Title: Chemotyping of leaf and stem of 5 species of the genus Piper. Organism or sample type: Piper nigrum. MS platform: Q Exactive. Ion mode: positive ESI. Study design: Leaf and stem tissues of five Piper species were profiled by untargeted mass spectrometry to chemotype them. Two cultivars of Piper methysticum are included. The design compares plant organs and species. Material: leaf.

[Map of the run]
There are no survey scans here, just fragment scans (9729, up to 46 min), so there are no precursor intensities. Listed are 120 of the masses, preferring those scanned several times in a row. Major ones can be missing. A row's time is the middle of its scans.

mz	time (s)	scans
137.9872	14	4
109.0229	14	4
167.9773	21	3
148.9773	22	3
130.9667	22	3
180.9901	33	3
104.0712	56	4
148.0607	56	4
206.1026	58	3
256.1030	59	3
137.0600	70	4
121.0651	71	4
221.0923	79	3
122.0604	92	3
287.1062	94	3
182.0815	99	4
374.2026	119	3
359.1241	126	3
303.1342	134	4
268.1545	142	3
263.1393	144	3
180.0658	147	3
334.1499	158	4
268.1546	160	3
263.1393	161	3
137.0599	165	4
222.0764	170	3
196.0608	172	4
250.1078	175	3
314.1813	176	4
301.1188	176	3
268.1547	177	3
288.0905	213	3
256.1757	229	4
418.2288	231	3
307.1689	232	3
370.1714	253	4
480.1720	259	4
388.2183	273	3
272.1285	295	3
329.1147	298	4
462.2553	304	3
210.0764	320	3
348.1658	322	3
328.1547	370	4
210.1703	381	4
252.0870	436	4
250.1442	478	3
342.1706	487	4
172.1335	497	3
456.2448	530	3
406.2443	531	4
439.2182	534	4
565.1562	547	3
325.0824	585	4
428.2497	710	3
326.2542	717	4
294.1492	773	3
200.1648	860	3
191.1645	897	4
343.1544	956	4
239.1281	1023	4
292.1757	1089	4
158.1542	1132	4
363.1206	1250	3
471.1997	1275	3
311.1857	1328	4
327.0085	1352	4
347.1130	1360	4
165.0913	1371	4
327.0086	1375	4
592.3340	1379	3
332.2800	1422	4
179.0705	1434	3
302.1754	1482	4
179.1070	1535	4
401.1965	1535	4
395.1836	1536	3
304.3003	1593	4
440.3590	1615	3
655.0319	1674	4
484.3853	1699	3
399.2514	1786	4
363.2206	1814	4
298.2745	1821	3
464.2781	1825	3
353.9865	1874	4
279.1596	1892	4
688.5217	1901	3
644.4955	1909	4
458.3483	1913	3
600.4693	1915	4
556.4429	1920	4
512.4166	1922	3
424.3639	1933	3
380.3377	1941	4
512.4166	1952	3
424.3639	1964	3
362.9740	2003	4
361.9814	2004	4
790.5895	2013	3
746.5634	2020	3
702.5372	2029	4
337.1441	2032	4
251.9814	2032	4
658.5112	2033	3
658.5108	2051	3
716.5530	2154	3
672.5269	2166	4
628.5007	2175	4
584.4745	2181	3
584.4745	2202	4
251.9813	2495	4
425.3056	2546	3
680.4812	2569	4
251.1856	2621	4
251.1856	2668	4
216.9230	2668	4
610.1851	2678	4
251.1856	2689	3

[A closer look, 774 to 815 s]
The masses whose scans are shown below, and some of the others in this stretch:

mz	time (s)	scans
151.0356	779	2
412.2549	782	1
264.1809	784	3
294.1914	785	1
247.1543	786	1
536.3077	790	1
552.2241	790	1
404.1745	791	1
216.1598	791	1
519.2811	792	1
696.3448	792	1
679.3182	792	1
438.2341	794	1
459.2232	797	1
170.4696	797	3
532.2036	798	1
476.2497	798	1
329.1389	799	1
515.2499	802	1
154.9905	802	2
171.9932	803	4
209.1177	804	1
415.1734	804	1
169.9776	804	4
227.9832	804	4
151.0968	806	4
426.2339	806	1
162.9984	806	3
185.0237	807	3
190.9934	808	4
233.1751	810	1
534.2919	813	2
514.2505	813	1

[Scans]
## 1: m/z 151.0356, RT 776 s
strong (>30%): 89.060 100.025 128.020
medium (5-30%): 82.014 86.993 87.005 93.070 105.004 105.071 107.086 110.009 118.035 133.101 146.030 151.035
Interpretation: Probably not a sample metabolite as such: magnesium adduct ion, MgC5H7N2O2+. Estimated probability 0.60.

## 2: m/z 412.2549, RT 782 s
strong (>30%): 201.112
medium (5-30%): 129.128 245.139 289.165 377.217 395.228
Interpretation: Ion C18H38NO9+, likely [M+NH4]+ of C18H34O9; structure open. Estimated probability 0.92.
Annotated peaks:
- m/z 129.128 C8H17O+
- m/z 201.112 C10H17O4+
- m/z 377.217 C18H33O8+ (loss of H2O + NH3)
- m/z 395.228 C18H35O9+ (loss of NH3)
Candidates for C18H34O9 [M+NH4]+, with the chance of each:
- O=C(O)CCCCCCC(=O)OCCOCCOCCOCCOCCO (in silico) (20%)
- none of these (80%)

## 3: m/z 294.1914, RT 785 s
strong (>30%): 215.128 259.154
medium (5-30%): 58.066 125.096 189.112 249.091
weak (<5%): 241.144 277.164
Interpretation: Composition C13H28NO6+; not identified further. Estimated probability 1.00.
Annotated peaks:
- m/z 125.096 C8H13O+
- m/z 189.112 C9H17O4+
- m/z 215.128 C11H19O4+
- m/z 241.144 C13H21O4+ (loss of 2 H2O + NH3)
- m/z 259.154 C13H23O5+ (loss of H2O + NH3)
- m/z 277.164 C13H25O6+ (loss of NH3)

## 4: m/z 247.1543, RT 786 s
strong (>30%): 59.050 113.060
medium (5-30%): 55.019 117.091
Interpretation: Ion C12H23O5+, likely [M+H]+ of C12H22O5; structure open. Estimated probability 0.99.
Annotated peaks:
- m/z 55.019 C3H3O+
- m/z 59.050 C3H7O+
- m/z 113.060 C6H9O2+
- m/z 117.091 C6H13O2+

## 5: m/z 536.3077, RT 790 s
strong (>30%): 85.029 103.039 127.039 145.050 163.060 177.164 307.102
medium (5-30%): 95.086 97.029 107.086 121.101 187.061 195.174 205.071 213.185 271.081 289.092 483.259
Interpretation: Ion C25H46NO11+, likely [M+NH4]+ of C25H42O11; structure open. Estimated probability 0.99.
Annotated peaks:
- m/z 85.029 C4H5O2+
- m/z 95.086 C7H11+
- m/z 97.029 C5H5O2+
- m/z 103.039 C4H7O3+
- m/z 107.086 C8H11+
- m/z 121.101 C9H13+
- m/z 127.039 C6H7O3+
- m/z 145.050 C6H9O4+
- m/z 163.060 C6H11O5+
- m/z 177.164 C13H21+
- m/z 187.061 C8H11O5+
- m/z 195.174 C13H23O+
- m/z 205.071 C8H13O6+
- m/z 213.185 C13H25O2+
- m/z 271.081 C12H15O7+
- m/z 289.092 C12H17O8+
- m/z 307.102 C12H19O9+
- m/z 483.259 C25H39O9+ (loss of 2 H2O + NH3)

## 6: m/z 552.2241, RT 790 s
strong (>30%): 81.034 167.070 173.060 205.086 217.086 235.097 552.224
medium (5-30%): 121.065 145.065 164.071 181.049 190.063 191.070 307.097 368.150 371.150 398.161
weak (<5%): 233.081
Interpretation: Best ion formula, uncertain: C30H34NO9+. Estimated probability 0.67.
Annotated peaks:
- m/z 81.034 C5H5O+
- m/z 121.065 C8H9O+
- m/z 145.065 C10H9O+
- m/z 164.071 C9H10NO2+
- m/z 167.070 C9H11O3+
- m/z 173.060 C11H9O2+
- m/z 181.049 C9H9O4+
- m/z 191.070 C11H11O3+
- m/z 205.086 C12H13O3+
- m/z 217.086 C13H13O3+
- m/z 233.081 C13H13O4+
- m/z 235.097 C13H15O4+
- m/z 307.097 C19H15O4+
- m/z 368.150 C21H22NO5+
- m/z 371.150 C21H23O6+
- m/z 398.161 C22H24NO6+
- m/z 552.224 C30H34NO9+ (precursor)

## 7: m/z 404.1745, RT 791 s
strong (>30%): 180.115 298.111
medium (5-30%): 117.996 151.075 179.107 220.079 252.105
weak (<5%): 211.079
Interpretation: Formula candidates: C18H30NO7S+, score 0.83. If C18H30NO7S+: fragments: 298.111 C14H20NO4S+, 252.105 C13H18NO2S+, 220.079 C12H14NOS+, 211.079 C11H15O2S+, 179.107 C11H15O2+, 151.075 C9H11O2+.

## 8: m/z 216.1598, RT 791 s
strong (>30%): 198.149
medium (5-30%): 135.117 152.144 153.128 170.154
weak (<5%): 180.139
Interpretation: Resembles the [M+H]+ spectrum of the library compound (CCCC(C)CC(CN)CC(=O)O, m/z 188.1645); the precursor differs by +CO. That gives C11H21NO3 ([M+H]+). The formula is firmer than the structure.
Annotated peaks:
- m/z 135.117 C10H15+
- m/z 152.144 C10H18N+ (loss of CH2O2 + H2O)
- m/z 153.128 C10H17O+ (loss of CH5NO2)
- m/z 170.154 C10H20NO+ (loss of CH2O2)
- m/z 180.139 C11H18NO+ (loss of 2 H2O)
- m/z 198.149 C11H20NO2+ (loss of H2O)

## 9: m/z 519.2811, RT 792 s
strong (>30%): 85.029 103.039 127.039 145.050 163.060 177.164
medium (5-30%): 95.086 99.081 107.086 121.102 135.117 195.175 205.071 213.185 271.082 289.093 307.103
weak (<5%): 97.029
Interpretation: Comes out with scan 5, and the two masses fit one molecule, C25H42O11, as [M+NH4]+ there and [M+H]+ here. That would make the ion C25H43O11+.
Annotated peaks:
- m/z 85.029 C4H5O2+
- m/z 95.086 C7H11+
- m/z 97.029 C5H5O2+
- m/z 99.081 C6H11O+
- m/z 103.039 C4H7O3+
- m/z 107.086 C8H11+
- m/z 121.102 C9H13+
- m/z 127.039 C6H7O3+
- m/z 135.117 C10H15+
- m/z 145.050 C6H9O4+
- m/z 163.060 C6H11O5+
- m/z 177.164 C13H21+
- m/z 195.175 C13H23O+
- m/z 205.071 C8H13O6+
- m/z 213.185 C13H25O2+
- m/z 271.082 C12H15O7+
- m/z 307.103 C12H19O9+

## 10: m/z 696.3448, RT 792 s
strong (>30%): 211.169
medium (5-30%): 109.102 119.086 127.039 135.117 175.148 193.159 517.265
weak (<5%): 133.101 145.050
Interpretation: Ion C31H54NO16+, likely [M+NH4]+ of C31H50O16; structure open. Estimated probability 0.81.
Annotated peaks:
- m/z 109.102 C8H13+
- m/z 119.086 C9H11+
- m/z 127.039 C6H7O3+
- m/z 133.101 C10H13+
- m/z 135.117 C10H15+
- m/z 145.050 C6H9O4+
- m/z 175.148 C13H19+
- m/z 193.159 C13H21O+
- m/z 211.169 C13H23O2+
- m/z 517.265 C25H41O11+

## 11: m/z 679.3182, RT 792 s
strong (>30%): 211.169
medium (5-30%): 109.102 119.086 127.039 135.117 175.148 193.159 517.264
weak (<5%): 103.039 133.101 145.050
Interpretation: Comes out with scan 10, and together they fit one molecule, C31H50O16, as [M+NH4]+ there and [M+H]+ here. The ion is then C31H51O16+.
Annotated peaks:
- m/z 103.039 C4H7O3+
- m/z 109.102 C8H13+
- m/z 119.086 C9H11+
- m/z 127.039 C6H7O3+
- m/z 133.101 C10H13+
- m/z 135.117 C10H15+
- m/z 145.050 C6H9O4+
- m/z 175.148 C13H19+
- m/z 193.159 C13H21O+
- m/z 211.169 C13H23O2+
- m/z 517.264 C25H41O11+

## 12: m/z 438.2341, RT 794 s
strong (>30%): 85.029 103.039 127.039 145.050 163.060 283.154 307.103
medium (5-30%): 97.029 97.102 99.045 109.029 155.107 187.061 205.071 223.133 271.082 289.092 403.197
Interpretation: Best ion formula, uncertain: C19H36NO10+. Estimated probability 0.59.
Annotated peaks:
- m/z 85.029 C4H5O2+
- m/z 97.029 C5H5O2+
- m/z 97.102 C7H13+
- m/z 99.045 C5H7O2+
- m/z 103.039 C4H7O3+
- m/z 109.029 C6H5O2+
- m/z 127.039 C6H7O3+
- m/z 145.050 C6H9O4+
- m/z 155.107 C9H15O2+
- m/z 163.060 C6H11O5+
- m/z 187.061 C8H11O5+
- m/z 205.071 C8H13O6+
- m/z 223.133 C13H19O3+
- m/z 307.103 C12H19O9+
- m/z 403.197 C19H31O9+ (loss of H2O + NH3)

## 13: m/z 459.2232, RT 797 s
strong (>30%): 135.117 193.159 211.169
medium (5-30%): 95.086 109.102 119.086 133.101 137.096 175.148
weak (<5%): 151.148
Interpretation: [M+H]+ of C22H34O10; a weak lead is CC1=CC(=O)CC(C)(C)C1CCC(C)OC1OC(COC(=O)CC(=O)O)C(O)C(O)C1O or something close to it. Estimated probability 0.70. Likely class: Fatty Acyls.
Annotated peaks:
- m/z 95.086 C7H11+
- m/z 109.102 C8H13+
- m/z 119.086 C9H11+
- m/z 133.101 C10H13+
- m/z 135.117 C10H15+
- m/z 137.096 C9H13O+
- m/z 151.148 C11H19+
- m/z 175.148 C13H19+
- m/z 193.159 C13H21O+
- m/z 211.169 C13H23O2+

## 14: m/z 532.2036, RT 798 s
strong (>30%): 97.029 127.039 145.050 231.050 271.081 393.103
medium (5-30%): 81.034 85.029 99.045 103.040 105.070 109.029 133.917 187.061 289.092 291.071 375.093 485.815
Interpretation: Ion C23H34NO13+, likely [M+NH4]+ of C23H30O13; structure open. Estimated probability 0.95.
Annotated peaks:
- m/z 81.034 C5H5O+
- m/z 85.029 C4H5O2+
- m/z 97.029 C5H5O2+
- m/z 99.045 C5H7O2+
- m/z 103.040 C4H7O3+
- m/z 105.070 C8H9+
- m/z 109.029 C6H5O2+
- m/z 127.039 C6H7O3+
- m/z 145.050 C6H9O4+
- m/z 187.061 C8H11O5+
- m/z 231.050 C9H11O7+
- m/z 271.081 C12H15O7+
- m/z 289.092 C12H17O8+
- m/z 291.071 C11H15O9+
- m/z 375.093 C15H19O11+
- m/z 393.103 C15H21O12+

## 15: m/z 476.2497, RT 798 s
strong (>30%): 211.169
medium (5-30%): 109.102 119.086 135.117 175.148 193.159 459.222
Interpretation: Comes out with scan 13, and the two masses fit one molecule, C22H34O10, as [M+H]+ there and [M+NH4]+ here. That would make the ion C22H38NO10+.
Annotated peaks:
- m/z 109.102 C8H13+
- m/z 119.086 C9H11+
- m/z 135.117 C10H15+
- m/z 175.148 C13H19+
- m/z 193.159 C13H21O+
- m/z 211.169 C13H23O2+
- m/z 459.222 C22H35O10+ (loss of NH3)
Candidates for C22H34O10 [M+NH4]+, with the chance of each:
- CC1=CC(=O)CC(C)(C)C1CCC(C)OC1OC(COC(=O)CC(=O)O)C(O)C(O)C1O (40%)
- none of these (60%)

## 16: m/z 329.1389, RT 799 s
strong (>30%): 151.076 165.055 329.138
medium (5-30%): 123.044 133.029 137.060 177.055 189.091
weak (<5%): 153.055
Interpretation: Composition C19H21O5+; not identified further. Estimated probability 1.00.
Annotated peaks:
- m/z 123.044 C7H7O2+
- m/z 133.029 C8H5O2+
- m/z 137.060 C8H9O2+
- m/z 151.076 C9H11O2+
- m/z 153.055 C8H9O3+
- m/z 165.055 C9H9O3+
- m/z 177.055 C10H9O3+
- m/z 189.091 C12H13O2+
- m/z 329.138 C19H21O5+ (precursor)

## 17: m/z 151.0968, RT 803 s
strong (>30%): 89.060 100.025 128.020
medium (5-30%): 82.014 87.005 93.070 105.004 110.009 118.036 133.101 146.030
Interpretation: Composition C6H15O4+; not identified further. Some main peaks are unassigned, so the spectrum may be mixed.

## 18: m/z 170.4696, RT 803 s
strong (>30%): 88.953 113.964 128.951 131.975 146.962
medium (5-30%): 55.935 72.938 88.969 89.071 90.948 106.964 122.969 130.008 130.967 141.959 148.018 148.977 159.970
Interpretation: Likely inorganic or metal-containing ion. Estimated probability 0.80.

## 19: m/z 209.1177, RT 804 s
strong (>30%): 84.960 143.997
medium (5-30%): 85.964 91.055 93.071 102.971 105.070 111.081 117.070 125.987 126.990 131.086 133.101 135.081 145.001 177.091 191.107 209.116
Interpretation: Best ion formula, uncertain: C12H17O3+. Some main peaks are unassigned, so the spectrum may be mixed.

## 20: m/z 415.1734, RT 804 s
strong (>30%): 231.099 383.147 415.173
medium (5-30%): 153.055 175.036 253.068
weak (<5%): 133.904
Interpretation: Best ion formula, uncertain: C21H28NaO7+. Estimated probability 0.87.
Annotated peaks:
- m/z 153.055 C8H9O3+
- m/z 175.036 C8H8NaO3+
- m/z 231.099 C12H16NaO3+
- m/z 253.068 C10H14NaO6+
- m/z 383.147 C20H24NaO6+ (loss of CH4O)
- m/z 415.173 C21H28NaO7+ (precursor)

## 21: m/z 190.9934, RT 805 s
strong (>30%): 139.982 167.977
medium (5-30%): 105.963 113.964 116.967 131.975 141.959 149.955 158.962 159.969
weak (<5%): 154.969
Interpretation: Likely inorganic or metal-containing ion. Estimated probability 0.80.

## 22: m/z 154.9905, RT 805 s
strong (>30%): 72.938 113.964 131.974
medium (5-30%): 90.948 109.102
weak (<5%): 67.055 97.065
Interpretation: Likely inorganic or metal-containing ion. Estimated probability 0.80.

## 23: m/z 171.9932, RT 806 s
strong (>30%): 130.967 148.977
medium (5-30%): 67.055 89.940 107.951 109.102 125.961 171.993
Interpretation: Likely inorganic or metal-containing ion. Estimated probability 0.80.

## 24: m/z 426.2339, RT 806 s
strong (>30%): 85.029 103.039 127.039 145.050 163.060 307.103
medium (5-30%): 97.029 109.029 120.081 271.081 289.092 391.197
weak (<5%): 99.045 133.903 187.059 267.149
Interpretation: Ion C18H36NO10+, likely [M+NH4]+ of C18H32O10; structure open. Estimated probability 0.98. Likely class: Saccharolipids.
Annotated peaks:
- m/z 85.029 C4H5O2+
- m/z 97.029 C5H5O2+
- m/z 99.045 C5H7O2+
- m/z 103.039 C4H7O3+
- m/z 109.029 C6H5O2+
- m/z 127.039 C6H7O3+
- m/z 145.050 C6H9O4+
- m/z 163.060 C6H11O5+
- m/z 391.197 C18H31O9+ (loss of H2O + NH3)

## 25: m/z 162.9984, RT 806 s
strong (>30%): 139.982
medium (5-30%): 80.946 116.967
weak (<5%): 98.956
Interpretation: Likely inorganic or metal-containing ion. Estimated probability 0.80.

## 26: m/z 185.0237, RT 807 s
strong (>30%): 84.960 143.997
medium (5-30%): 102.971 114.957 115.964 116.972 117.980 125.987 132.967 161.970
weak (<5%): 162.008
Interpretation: Likely inorganic or metal-containing ion. Estimated probability 0.80.

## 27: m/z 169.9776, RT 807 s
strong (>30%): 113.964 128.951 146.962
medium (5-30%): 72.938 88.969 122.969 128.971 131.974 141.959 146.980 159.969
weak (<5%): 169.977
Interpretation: Likely inorganic or metal-containing ion. Estimated probability 0.80.

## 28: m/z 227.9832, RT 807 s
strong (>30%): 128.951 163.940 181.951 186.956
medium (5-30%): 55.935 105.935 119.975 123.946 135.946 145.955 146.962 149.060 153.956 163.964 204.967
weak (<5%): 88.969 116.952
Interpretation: Likely inorganic or metal-containing ion. Estimated probability 0.80.

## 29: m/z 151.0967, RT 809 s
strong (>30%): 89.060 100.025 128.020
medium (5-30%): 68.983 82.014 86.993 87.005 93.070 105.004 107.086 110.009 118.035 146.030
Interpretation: Composition C6H15O4+; not identified further. Some main peaks are unassigned, so the spectrum may be mixed.

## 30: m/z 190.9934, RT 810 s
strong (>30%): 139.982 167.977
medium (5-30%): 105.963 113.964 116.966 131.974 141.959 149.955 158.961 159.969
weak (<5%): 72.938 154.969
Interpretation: Likely inorganic or metal-containing ion. Estimated probability 0.80.

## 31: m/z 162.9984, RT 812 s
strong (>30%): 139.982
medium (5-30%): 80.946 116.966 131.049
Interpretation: Likely inorganic or metal-containing ion. Estimated probability 0.80.

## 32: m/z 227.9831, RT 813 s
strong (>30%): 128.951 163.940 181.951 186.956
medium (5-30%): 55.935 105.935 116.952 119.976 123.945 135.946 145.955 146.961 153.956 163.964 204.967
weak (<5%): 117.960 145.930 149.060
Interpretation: Likely inorganic or metal-containing ion. Estimated probability 0.80.

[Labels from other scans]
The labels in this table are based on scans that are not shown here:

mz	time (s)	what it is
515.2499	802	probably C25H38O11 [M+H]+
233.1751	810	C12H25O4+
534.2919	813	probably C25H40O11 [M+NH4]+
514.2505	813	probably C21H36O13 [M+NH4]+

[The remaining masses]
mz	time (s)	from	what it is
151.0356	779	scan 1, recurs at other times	probably a magnesium adduct ion (perhaps background, or a peak's tail)
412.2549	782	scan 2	probably C18H34O9 [M+NH4]+
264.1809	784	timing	probably [M+NH4]+ of the molecule that gives 247.1543 (C12H22O5)
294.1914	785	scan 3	C13H28NO6+
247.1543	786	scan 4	probably C12H22O5 [M+H]+
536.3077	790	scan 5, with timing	probably [M+NH4]+ of the molecule that gives 519.2811 (C25H42O11)
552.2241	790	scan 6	tentatively C30H34NO9+
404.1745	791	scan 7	not assigned
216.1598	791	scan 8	probably C11H21NO3 [M+H]+
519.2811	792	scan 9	probably C25H42O11 [M+H]+
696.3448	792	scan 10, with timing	probably [M+NH4]+ of the molecule that gives 679.3182 (C31H50O16)
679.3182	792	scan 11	probably C31H50O16 [M+H]+
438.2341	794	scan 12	tentatively C19H36NO10+
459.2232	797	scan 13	tentatively CC1=CC(=O)CC(C)(C)C1CCC(C)OC1OC(COC(=O)CC(=O)O)C(O)C(O)C1O or an isomer, C22H34O10 [M+H]+
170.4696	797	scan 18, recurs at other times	probably an inorganic or metal-containing ion (perhaps background, or a peak's tail)
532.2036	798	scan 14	probably C23H30O13 [M+NH4]+
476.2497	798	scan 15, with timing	probably [M+NH4]+ of the molecule that gives 459.2232 (C22H34O10)
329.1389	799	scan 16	C19H21O5+
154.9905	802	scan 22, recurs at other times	probably an inorganic or metal-containing ion (perhaps background, or a peak's tail)
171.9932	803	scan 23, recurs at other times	probably an inorganic or metal-containing ion (perhaps background, or a peak's tail)
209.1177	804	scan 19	tentatively C12H17O3+ (the spectrum may be mixed)
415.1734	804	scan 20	tentatively C21H28NaO7+
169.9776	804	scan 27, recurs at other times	probably an inorganic or metal-containing ion (perhaps background, or a peak's tail)
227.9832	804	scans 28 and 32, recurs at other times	probably an inorganic or metal-containing ion (perhaps background, or a peak's tail)
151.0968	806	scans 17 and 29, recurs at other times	probably C6H15O4+ (the spectrum may be mixed) (perhaps background, or a peak's tail)
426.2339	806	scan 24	probably C18H32O10 [M+NH4]+
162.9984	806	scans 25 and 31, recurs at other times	probably an inorganic or metal-containing ion (perhaps background, or a peak's tail)
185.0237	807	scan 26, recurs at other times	probably an inorganic or metal-containing ion (perhaps background, or a peak's tail)
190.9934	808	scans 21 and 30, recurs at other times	probably an inorganic or metal-containing ion (perhaps background, or a peak's tail)

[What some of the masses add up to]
- At 786 s, 2 masses probably come from one molecule, C12H22O5: 247.1543 [M+H]+ and 264.1809 [M+NH4]+.
- At 792 s, 2 masses probably come from one molecule, C25H42O11: 519.2811 [M+H]+ and 536.3077 [M+NH4]+.
- At 792 s, 2 masses probably come from one molecule, C31H50O16: 679.3182 [M+H]+ and 696.3448 [M+NH4]+.
- At 797 s, 2 masses probably come from one molecule, tentatively CC1=CC(=O)CC(C)(C)C1CCC(C)OC1OC(COC(=O)CC(=O)O)C(O)C(O)C1O or an isomer (C22H34O10): 459.2232 [M+H]+ and 476.2497 [M+NH4]+.